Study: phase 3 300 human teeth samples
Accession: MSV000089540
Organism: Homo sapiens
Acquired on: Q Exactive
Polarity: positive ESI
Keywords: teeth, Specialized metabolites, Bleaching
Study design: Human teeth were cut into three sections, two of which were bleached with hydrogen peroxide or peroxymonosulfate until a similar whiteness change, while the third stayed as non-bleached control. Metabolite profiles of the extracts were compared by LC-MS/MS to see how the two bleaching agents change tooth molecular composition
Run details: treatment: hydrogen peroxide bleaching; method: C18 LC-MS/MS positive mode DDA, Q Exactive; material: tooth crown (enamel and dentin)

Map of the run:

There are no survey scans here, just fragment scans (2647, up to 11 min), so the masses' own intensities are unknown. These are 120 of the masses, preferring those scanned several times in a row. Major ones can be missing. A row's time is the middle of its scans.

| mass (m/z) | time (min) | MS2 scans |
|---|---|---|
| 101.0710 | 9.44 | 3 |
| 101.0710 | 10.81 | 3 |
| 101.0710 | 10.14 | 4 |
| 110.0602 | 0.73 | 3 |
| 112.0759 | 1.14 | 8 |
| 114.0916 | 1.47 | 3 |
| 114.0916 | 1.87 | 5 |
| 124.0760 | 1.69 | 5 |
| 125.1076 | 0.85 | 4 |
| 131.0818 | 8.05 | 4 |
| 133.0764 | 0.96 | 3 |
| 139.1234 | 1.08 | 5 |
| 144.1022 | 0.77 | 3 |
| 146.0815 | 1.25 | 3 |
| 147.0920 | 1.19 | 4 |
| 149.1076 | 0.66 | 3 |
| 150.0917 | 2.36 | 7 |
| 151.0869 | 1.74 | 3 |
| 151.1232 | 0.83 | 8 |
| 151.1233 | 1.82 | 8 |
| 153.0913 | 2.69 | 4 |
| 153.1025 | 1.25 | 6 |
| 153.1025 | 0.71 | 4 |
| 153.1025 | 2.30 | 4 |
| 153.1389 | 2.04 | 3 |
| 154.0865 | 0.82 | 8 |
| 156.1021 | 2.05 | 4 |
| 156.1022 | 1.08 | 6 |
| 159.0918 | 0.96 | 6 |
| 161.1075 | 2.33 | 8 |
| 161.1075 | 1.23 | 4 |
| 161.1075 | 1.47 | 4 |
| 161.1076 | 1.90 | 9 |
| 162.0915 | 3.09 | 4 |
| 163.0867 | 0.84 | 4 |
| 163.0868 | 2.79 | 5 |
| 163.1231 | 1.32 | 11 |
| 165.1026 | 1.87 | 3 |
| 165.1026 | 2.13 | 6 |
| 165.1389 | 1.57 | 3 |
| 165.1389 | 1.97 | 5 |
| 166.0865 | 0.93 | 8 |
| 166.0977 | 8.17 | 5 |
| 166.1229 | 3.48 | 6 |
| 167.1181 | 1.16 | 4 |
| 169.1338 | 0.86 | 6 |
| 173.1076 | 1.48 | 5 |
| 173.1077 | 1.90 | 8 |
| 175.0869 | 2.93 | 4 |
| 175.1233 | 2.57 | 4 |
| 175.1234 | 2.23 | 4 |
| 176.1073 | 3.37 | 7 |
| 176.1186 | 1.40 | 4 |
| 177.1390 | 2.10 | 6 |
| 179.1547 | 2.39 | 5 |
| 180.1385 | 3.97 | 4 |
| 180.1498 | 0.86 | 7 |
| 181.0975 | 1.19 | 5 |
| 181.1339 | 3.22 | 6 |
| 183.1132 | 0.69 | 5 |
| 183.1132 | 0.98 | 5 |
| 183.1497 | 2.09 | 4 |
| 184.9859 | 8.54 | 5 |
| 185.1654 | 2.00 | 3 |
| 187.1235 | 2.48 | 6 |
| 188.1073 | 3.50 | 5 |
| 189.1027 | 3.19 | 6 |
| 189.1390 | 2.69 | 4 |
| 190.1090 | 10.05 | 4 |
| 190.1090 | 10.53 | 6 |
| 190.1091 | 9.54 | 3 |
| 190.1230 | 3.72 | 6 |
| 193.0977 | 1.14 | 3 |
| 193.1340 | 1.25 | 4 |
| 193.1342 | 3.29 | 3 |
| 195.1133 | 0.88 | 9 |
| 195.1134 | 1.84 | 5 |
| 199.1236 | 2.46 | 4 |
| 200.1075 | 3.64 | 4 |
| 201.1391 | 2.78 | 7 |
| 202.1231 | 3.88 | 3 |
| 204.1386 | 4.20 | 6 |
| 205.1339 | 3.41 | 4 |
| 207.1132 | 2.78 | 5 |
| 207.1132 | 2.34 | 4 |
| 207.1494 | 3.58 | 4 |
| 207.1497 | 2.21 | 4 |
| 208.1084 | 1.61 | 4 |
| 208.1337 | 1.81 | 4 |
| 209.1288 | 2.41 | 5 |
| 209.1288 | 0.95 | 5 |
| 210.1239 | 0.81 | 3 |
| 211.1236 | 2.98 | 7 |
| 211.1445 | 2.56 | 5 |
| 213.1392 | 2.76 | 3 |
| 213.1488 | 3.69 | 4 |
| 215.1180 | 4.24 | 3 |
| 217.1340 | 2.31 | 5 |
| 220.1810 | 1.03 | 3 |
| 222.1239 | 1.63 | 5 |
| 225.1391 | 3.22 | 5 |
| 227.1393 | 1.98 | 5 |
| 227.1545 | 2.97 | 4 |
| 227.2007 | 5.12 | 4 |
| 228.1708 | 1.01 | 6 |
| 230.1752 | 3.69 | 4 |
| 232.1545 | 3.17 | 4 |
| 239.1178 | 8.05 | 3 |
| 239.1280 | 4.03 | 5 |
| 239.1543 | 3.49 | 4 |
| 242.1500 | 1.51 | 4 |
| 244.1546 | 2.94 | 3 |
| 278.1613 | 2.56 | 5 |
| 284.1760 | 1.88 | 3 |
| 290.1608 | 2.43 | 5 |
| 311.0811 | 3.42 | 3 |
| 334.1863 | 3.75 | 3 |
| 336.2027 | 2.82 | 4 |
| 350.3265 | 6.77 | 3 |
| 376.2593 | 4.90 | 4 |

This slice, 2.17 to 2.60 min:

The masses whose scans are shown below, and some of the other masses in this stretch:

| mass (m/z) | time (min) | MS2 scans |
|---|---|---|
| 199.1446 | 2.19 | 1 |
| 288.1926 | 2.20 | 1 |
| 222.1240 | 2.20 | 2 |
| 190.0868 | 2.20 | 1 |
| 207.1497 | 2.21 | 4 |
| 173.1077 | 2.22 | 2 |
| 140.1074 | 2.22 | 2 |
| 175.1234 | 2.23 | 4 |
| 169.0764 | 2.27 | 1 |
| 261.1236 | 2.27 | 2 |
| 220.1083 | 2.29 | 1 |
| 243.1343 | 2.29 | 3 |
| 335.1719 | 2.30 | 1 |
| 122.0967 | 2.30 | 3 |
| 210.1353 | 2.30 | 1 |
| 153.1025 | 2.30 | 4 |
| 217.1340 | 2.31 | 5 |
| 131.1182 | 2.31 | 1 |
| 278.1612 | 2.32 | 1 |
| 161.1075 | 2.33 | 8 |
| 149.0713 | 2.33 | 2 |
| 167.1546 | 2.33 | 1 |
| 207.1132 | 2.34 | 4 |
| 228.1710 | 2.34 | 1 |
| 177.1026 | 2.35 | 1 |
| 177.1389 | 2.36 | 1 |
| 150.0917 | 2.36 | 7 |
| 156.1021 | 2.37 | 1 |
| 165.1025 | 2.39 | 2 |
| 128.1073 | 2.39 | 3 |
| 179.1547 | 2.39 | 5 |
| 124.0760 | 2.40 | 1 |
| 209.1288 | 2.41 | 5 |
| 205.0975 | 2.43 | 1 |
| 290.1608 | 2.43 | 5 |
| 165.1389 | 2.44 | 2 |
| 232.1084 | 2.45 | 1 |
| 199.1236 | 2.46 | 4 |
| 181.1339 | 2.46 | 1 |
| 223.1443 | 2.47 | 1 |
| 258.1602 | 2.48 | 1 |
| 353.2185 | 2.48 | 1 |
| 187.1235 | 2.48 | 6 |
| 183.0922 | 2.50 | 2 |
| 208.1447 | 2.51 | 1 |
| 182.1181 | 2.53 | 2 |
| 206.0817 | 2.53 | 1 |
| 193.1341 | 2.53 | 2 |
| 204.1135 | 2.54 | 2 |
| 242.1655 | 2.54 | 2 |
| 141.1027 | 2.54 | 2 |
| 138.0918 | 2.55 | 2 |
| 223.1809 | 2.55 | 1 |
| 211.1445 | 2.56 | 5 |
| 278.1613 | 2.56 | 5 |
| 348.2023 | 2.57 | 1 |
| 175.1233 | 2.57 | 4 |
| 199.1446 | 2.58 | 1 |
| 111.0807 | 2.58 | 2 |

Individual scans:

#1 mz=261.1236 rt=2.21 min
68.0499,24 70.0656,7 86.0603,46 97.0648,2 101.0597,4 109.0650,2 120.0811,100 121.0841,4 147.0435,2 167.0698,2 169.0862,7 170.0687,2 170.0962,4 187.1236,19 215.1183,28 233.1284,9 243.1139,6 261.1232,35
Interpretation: Likely cyclo(-L-Phe-D-6-Hyp), O=C1C(Cc2ccccc2)N=C(O)C2(O)CCCN12 or a close isomer (C14H16N2O3, [M+H]+).
Fragment ions:
  m/z 261.1232 precursor
  m/z 243.1139 C14H15N2O2+ loss of H2O
  m/z 233.1284 C13H17N2O2+ loss of CO
  m/z 215.1183 C13H15N2O+ loss of CH2O2
  m/z 187.1236 C12H15N2+ loss of C2H2O3
  m/z 169.0862 C9H13O3+ loss of C5H4N2
  m/z 120.0811 C8H10N+
  m/z 101.0597 C5H9O2+
  m/z 86.0603 C4H8NO+
  m/z 70.0656 C4H8N+
  m/z 68.0499 C4H6N+

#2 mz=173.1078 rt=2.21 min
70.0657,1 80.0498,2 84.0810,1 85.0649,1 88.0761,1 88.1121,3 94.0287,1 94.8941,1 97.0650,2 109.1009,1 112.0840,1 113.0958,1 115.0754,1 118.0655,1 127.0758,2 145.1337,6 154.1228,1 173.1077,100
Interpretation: Composition C11H13N2+; not identified further. A better scan would help confirm this.

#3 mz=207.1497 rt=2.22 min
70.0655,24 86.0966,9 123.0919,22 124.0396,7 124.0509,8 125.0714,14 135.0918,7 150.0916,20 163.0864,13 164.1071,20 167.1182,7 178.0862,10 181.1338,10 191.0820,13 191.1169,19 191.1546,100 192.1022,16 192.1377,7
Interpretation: Best ion formula, uncertain: C12H19N2O+. A better scan would help confirm this.

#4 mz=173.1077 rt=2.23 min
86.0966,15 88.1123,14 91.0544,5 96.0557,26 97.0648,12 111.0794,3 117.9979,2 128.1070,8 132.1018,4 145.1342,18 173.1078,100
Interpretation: Best ion formula, uncertain: C11H13N2+. A better scan would help confirm this.

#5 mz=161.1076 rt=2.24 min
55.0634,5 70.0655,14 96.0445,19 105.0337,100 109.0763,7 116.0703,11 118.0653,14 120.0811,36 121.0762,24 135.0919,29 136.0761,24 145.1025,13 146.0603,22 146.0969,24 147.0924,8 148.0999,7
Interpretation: Best ion formula, uncertain: C10H13N2+. A better scan would help confirm this. Much of the strong signal is not assigned to this ion.

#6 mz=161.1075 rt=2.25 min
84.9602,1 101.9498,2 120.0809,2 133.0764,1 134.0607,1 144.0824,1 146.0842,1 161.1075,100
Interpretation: Composition C10H13N2+; not identified further.

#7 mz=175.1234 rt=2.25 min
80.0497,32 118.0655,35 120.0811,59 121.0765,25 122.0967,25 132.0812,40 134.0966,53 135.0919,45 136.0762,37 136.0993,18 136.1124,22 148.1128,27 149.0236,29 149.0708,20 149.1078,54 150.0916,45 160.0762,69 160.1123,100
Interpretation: Composition C11H15N2+; not identified further.
Fragment ions:
  m/z 149.1078 C9H13N2+ loss of C2H2
  m/z 148.1128 C10H14N+ loss of HCN
  m/z 136.1124 C9H14N+ loss of C2HN
  m/z 136.0993 C8H12N2+•
  m/z 135.0919 C8H11N2+ loss of C3H4
  m/z 134.0966 C9H12N+ loss of C2H3N
  m/z 132.0812 C9H10N+ loss of C2H5N
  m/z 122.0967 C8H12N+ loss of C3H3N
  m/z 121.0765 C7H9N2+ loss of C4H6
  m/z 120.0811 C8H10N+ loss of C3H5N
  m/z 118.0655 C8H8N+ loss of C3H7N
  m/z 80.0497 C5H6N+ loss of C6H9N

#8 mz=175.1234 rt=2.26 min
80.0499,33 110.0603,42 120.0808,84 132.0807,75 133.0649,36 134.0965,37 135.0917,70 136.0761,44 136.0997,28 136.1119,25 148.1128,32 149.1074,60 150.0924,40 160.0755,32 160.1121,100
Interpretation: Composition C11H15N2+; not identified further.
Fragment ions:
  m/z 149.1074 C9H13N2+ loss of C2H2
  m/z 148.1128 C10H14N+ loss of HCN
  m/z 136.1119 C9H14N+ loss of C2HN
  m/z 136.0997 C8H12N2+•
  m/z 135.0917 C8H11N2+ loss of C3H4
  m/z 134.0965 C9H12N+ loss of C2H3N
  m/z 132.0807 C9H10N+ loss of C2H5N
  m/z 120.0808 C8H10N+ loss of C3H5N
  m/z 80.0499 C5H6N+ loss of C6H9N

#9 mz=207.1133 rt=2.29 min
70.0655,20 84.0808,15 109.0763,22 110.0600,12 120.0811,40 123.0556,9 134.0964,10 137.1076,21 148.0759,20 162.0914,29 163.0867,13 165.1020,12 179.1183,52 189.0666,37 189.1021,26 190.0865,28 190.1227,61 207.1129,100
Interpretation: Composition C11H15N2O2+; not identified further.
Fragment ions:
  m/z 207.1129 precursor
  m/z 190.0865 C11H12NO2+ loss of NH3
  m/z 189.1021 C11H13N2O+ loss of H2O
  m/z 179.1183 C10H15N2O+ loss of CO
  m/z 165.1020 C9H13N2O+ loss of C2H2O
  m/z 163.0867 C9H11N2O+ loss of C2H4O
  m/z 162.0914 C10H12NO+ loss of CH3NO
  m/z 148.0759 C9H10NO+ loss of C2H5NO
  m/z 137.1076 C8H13N2+ loss of C3H2O2
  m/z 134.0964 C9H12N+ loss of C2H3NO2
  m/z 123.0556 C6H7N2O+ loss of C5H8O
  m/z 120.0811 C8H10N+ loss of C3H5NO2
  m/z 110.0600 C6H8NO+ loss of C5H7NO
  m/z 109.0763 C6H9N2+ loss of C5H6O2
  m/z 84.0808 C5H10N+
  m/z 70.0655 C4H8N+

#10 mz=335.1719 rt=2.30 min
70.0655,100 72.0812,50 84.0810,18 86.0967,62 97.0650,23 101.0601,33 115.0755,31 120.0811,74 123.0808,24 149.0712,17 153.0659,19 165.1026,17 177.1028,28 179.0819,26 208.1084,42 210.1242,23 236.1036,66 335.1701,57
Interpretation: Tentative formulas, best first: C16H23N4O4+, score 0.51. If right, neutral C16H22N4O4, [M+H]+. Under C16H23N4O4+: fragment formulas: 236.1036 C11H14N3O3+, 210.1242 C10H16N3O2+, 208.1084 C10H14N3O2+, 179.0819 C9H11N2O2+, 177.1028 C10H13N2O+, 165.1026 C9H13N2O+, 153.0659 C7H9N2O2+, 149.0712 C8H9N2O+, 123.0808 C8H11O+, 120.0811 C8H10N+, 115.0755 C6H11O2+, 101.0601 C5H9O2+, 97.0650 C6H9O+, 86.0967 C5H12N+, 84.0810 C5H10N+, 72.0812 C4H10N+, 70.0655 C4H8N+. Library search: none.

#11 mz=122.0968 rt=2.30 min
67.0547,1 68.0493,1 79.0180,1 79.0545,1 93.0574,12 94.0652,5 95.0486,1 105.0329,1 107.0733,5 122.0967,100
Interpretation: Likely formula C8H11N ([M+H]+, ion C8H12N+).
Fragment ions:
  m/z 122.0967 precursor
  m/z 107.0733 C7H9N+•
  m/z 94.0652 C6H8N+ loss of C2H4
  m/z 93.0574 C6H7N+•
  m/z 79.0545 C6H7+ loss of C2H5N
  m/z 68.0493 C4H6N+ loss of C4H6
  m/z 67.0547 C5H7+ loss of C3H5N
Candidates for C8H11N [M+H]+, with the chance of each:
  N-ethylaniline, CCNc1ccccc1 (0.15)
  4-ethylaniline, CCc1ccc(N)cc1 (0.08)
  something else (0.77)

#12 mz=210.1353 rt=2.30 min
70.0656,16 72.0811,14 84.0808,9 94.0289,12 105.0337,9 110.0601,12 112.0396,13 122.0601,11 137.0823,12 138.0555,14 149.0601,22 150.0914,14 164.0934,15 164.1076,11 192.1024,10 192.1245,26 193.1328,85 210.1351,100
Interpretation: [M+H]+ of C9H15N5O; best candidate, uncertain: minoxidil, N=c1nc(N2CCCCC2)cc(N)n1O.
Fragment ions:
  m/z 210.1351 precursor
  m/z 193.1328 C9H15N5+•
  m/z 192.1245 C9H14N5+ loss of H2O
  m/z 164.0934 C7H10N5+ loss of C2H6O
  m/z 137.0823 C6H9N4+ loss of C3H7NO
  m/z 122.0601 C7H8NO+ loss of C2H8N4
  m/z 110.0601 C6H8NO+
  m/z 94.0289 C5H4NO+
  m/z 84.0808 C5H10N+
  m/z 72.0811 C4H10N+
  m/z 70.0656 C4H8N+
Candidates for C9H15N5O [M+H]+, with the chance of each:
  minoxidil, N=c1nc(N2CCCCC2)cc(N)n1O (0.78)
  something else (0.22)

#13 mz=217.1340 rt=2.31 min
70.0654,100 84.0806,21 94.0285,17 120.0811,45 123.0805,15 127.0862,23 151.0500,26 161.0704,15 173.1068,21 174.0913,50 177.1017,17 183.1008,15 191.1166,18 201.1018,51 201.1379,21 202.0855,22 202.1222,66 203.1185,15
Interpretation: Best ion formula, uncertain: C13H17N2O+.
Fragment ions:
  m/z 203.1185 C12H15N2O+ loss of CH2
  m/z 201.1018 C12H13N2O+ loss of CH4
  m/z 177.1017 C10H13N2O+ loss of C3H4
  m/z 174.0913 C11H12NO+ loss of C2H5N
  m/z 173.1068 C11H13N2+ loss of C2H4O
  m/z 161.0704 C9H9N2O+ loss of C4H8
  m/z 127.0862 C6H11N2O+ loss of C7H6
  m/z 123.0805 C8H11O+ loss of C5H6N2
  m/z 120.0811 C8H10N+ loss of C5H7NO
  m/z 94.0285 C5H4NO+
  m/z 84.0806 C5H10N+
  m/z 70.0654 C4H8N+

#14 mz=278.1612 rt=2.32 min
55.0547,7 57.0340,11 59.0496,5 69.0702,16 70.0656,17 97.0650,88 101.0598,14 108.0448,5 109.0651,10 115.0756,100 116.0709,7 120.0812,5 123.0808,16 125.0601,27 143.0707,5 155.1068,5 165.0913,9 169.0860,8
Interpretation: Likely formula C12H20O6 ([M+NH4]+, ion C12H24NO6+).
Fragment ions:
  m/z 169.0860 C9H13O3+
  m/z 165.0913 C10H13O2+
  m/z 155.1068 C9H15O2+
  m/z 143.0707 C7H11O3+
  m/z 125.0601 C7H9O2+
  m/z 123.0808 C8H11O+
  m/z 115.0756 C6H11O2+
  m/z 109.0651 C7H9O+
  m/z 101.0598 C5H9O2+
  m/z 97.0650 C6H9O+
  m/z 69.0702 C5H9+
  m/z 59.0496 C3H7O+
  m/z 57.0340 C3H5O+
  m/z 55.0547 C4H7+

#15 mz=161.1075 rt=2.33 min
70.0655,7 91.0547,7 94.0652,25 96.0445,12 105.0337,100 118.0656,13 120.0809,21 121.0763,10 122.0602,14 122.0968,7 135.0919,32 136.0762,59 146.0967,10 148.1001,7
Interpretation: Best ion formula, uncertain: C10H13N2+. A better scan would help confirm this. Much of the strong signal is not assigned to this ion.

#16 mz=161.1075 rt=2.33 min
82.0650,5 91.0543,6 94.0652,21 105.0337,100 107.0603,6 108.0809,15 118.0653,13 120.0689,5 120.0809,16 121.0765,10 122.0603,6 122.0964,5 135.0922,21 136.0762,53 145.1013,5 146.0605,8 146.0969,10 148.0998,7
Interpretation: Best ion formula, uncertain: C10H13N2+. A better scan would help confirm this. Much of the strong signal is not assigned to this ion.

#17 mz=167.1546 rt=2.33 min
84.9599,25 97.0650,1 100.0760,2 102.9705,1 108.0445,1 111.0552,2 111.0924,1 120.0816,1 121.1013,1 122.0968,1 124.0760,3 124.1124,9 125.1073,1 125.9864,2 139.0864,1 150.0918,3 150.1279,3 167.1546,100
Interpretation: Best ion formula, uncertain: C10H19N2+. This ion alone may not settle the call.

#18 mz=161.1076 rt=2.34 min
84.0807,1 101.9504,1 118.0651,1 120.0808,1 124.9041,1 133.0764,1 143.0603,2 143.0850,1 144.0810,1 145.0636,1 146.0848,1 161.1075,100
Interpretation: Composition C10H13N2+; not identified further. A better scan would help confirm this.
Fragment ions:
  m/z 161.1075 precursor
  m/z 146.0848 C9H10N2+•
  m/z 144.0810 C10H10N+ loss of NH3
  m/z 133.0764 C8H9N2+ loss of C2H4
  m/z 120.0808 C8H10N+ loss of C2H3N
  m/z 118.0651 C8H8N+ loss of C2H5N
  m/z 84.0807 C5H10N+ loss of C5H3N

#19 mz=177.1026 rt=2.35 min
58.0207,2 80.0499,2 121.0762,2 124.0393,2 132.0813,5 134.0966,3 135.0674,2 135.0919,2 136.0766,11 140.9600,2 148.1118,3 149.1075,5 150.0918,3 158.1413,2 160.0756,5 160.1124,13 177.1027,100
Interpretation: Best ion formula, uncertain: C10H13N2O+.
Fragment ions:
  m/z 177.1027 precursor
  m/z 160.0756 C10H10NO+ loss of NH3
  m/z 150.0918 C9H12NO+ loss of HCN
  m/z 149.1075 C9H13N2+ loss of CO
  m/z 136.0766 C8H10NO+ loss of C2H3N
  m/z 135.0919 C8H11N2+ loss of C2H2O
  m/z 135.0674 C8H9NO+•
  m/z 134.0966 C9H12N+ loss of HNCO
  m/z 132.0813 C9H10N+ loss of CH3NO
  m/z 121.0762 C7H9N2+ loss of C3H4O
  m/z 80.0499 C5H6N+ loss of C5H7NO

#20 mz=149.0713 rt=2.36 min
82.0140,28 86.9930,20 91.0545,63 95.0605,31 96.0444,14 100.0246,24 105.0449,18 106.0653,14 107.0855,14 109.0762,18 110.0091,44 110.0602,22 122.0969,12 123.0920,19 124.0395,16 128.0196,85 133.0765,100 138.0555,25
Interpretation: Best ion formula, uncertain: C8H9N2O+. Much of the strong signal is not assigned to this ion.

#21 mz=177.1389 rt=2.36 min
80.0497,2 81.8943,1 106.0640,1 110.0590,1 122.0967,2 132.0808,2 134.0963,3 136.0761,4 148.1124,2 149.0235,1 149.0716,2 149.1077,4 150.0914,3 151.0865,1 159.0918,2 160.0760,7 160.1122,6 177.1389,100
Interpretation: Likely formula C11H16N2 ([M+H]+, ion C11H17N2+).

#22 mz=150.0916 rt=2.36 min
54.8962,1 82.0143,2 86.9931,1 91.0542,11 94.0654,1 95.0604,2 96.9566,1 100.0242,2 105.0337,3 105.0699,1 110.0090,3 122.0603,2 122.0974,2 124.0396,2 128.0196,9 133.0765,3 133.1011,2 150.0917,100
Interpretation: Likely formula C9H11NO ([M+H]+, ion C9H12NO+).

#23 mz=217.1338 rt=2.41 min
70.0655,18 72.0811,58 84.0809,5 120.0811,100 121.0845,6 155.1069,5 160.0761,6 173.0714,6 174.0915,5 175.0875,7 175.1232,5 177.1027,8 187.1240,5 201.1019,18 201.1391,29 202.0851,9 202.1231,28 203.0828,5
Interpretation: Best ion formula, uncertain: C13H17N2O+.
Fragment ions:
  m/z 201.1019 C12H13N2O+ loss of CH4
  m/z 187.1240 C12H15N2+ loss of CH2O
  m/z 177.1027 C10H13N2O+ loss of C3H4
  m/z 175.1232 C11H15N2+ loss of C2H2O
  m/z 175.0875 C10H11N2O+ loss of C3H6
  m/z 174.0915 C11H12NO+ loss of C2H5N
  m/z 173.0714 C10H9N2O+ loss of C3H8
  m/z 160.0761 C10H10NO+ loss of C3H7N
  m/z 120.0811 C8H10N+ loss of C5H7NO
  m/z 84.0809 C5H10N+
  m/z 72.0811 C4H10N+
  m/z 70.0655 C4H8N+

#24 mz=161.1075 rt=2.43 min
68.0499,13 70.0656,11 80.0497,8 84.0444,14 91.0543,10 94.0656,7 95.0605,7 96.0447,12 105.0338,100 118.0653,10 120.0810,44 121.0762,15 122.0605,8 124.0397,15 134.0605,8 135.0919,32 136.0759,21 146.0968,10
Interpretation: Best ion formula, uncertain: C10H13N2+. A better scan would help confirm this. Much of the strong signal is not assigned to this ion.

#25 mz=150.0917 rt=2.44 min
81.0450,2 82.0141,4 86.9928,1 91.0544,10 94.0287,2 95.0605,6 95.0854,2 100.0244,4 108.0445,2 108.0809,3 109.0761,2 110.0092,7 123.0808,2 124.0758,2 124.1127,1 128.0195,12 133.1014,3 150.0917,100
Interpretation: Best ion formula, uncertain: C9H12NO+.

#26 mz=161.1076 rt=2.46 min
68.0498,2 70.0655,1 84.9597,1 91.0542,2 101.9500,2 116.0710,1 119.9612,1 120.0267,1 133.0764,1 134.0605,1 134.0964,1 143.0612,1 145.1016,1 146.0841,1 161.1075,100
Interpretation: Composition C10H13N2+; not identified further.

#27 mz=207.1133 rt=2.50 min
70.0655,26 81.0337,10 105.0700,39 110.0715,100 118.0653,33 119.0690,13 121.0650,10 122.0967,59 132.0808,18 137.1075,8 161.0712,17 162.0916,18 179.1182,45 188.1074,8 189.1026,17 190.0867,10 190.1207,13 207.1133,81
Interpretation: Likely formula C11H14N2O2 ([M+H]+, ion C11H15N2O2+).
Fragment ions:
  m/z 207.1133 precursor
  m/z 190.0867 C11H12NO2+ loss of NH3
  m/z 189.1026 C11H13N2O+ loss of H2O
  m/z 179.1182 C10H15N2O+ loss of CO
  m/z 162.0916 C10H12NO+ loss of CH3NO
  m/z 161.0712 C9H9N2O+ loss of C2H6O
  m/z 137.1075 C8H13N2+ loss of C3H2O2
  m/z 132.0808 C9H10N+ loss of C2H5NO2
  m/z 122.0967 C8H12N+ loss of C3H3NO2
  m/z 121.0650 C8H9O+ loss of C3H6N2O
  m/z 118.0653 C8H8N+ loss of C3H7NO2
  m/z 105.0700 C8H9+
  m/z 81.0337 C5H5O+
  m/z 70.0655 C4H8N+

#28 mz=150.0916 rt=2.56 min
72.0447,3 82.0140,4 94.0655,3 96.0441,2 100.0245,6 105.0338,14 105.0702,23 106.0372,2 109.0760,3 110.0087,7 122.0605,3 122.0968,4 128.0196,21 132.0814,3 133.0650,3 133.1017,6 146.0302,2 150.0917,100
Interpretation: Composition C9H12NO+; not identified further.
Fragment ions:
  m/z 150.0917 precursor
  m/z 133.0650 C9H9O+ loss of NH3
  m/z 132.0814 C9H10N+ loss of H2O
  m/z 122.0968 C8H12N+ loss of CO
  m/z 122.0605 C7H8NO+ loss of C2H4
  m/z 105.0702 C8H9+ loss of CH3NO
  m/z 105.0338 C7H5O+ loss of C2H7N
  m/z 96.0441 C5H6NO+ loss of C4H6
  m/z 94.0655 C6H8N+ loss of C3H4O
  m/z 72.0447 C3H6NO+ loss of C6H6

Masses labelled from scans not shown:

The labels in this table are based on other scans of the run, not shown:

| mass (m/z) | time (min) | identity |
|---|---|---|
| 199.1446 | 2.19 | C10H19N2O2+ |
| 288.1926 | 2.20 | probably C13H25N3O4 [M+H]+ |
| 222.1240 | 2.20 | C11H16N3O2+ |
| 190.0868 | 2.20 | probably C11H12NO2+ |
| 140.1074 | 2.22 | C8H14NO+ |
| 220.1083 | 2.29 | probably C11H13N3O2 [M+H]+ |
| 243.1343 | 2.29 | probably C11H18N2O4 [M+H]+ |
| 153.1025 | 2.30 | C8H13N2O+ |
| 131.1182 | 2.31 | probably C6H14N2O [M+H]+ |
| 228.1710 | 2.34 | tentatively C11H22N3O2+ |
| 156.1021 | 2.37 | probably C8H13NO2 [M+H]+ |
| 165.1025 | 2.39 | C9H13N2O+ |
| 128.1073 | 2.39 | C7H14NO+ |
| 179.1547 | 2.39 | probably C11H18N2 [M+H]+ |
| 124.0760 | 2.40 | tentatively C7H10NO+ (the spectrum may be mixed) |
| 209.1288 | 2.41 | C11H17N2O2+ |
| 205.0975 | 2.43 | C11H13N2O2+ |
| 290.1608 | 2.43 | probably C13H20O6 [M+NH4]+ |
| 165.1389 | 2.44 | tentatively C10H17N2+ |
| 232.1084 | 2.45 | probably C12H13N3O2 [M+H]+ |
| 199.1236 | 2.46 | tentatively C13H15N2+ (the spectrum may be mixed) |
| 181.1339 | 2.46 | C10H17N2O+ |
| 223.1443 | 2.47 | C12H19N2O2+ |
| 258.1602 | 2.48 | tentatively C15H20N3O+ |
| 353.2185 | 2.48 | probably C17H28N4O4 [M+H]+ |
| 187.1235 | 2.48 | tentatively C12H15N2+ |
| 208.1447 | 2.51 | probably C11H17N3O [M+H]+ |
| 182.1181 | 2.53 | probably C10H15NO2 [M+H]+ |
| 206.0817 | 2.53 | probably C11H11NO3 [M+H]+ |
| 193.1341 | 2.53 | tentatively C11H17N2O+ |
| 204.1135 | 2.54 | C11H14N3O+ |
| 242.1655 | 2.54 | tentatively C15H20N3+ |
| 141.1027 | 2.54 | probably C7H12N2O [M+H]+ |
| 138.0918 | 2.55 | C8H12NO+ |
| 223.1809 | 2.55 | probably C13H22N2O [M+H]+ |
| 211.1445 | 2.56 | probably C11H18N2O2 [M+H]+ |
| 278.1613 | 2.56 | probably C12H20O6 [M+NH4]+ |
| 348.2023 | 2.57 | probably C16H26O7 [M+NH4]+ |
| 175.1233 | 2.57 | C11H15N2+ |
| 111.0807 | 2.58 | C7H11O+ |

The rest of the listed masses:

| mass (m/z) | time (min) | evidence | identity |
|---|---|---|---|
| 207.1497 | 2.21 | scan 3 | tentatively C12H19N2O+ |
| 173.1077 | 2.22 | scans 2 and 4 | probably C11H13N2+ |
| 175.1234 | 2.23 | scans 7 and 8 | C11H15N2+ |
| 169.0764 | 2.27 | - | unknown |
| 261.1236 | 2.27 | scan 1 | likely cyclo(-L-Phe-D-6-Hyp) or an isomer, C14H16N2O3 [M+H]+ |
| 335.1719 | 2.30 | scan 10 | unknown |
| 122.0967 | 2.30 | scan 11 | probably C8H11N [M+H]+ |
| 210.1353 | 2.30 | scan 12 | tentatively minoxidil, C9H15N5O [M+H]+ |
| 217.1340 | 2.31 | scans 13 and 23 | tentatively C13H17N2O+ |
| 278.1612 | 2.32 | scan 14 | probably C12H20O6 [M+NH4]+ |
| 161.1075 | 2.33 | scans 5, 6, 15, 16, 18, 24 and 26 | tentatively C10H13N2+ (the spectrum may be mixed) |
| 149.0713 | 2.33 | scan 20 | tentatively C8H9N2O+ (the spectrum may be mixed) |
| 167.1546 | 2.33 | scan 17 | tentatively C10H19N2+ |
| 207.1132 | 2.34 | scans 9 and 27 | probably C11H14N2O2 [M+H]+ |
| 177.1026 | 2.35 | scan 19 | tentatively C10H13N2O+ |
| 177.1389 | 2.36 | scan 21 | probably C11H16N2 [M+H]+ |
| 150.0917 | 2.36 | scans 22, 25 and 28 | probably C9H11NO [M+H]+ |
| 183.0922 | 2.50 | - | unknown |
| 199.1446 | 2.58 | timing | probably [M+NH4]+ of the molecule that gives 182.1181 (C10H15NO2) |

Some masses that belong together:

- At 2.53 min, 2 masses probably come from one molecule, C10H15NO2: 182.1181 [M+H]+ and 199.1446 [M+NH4]+.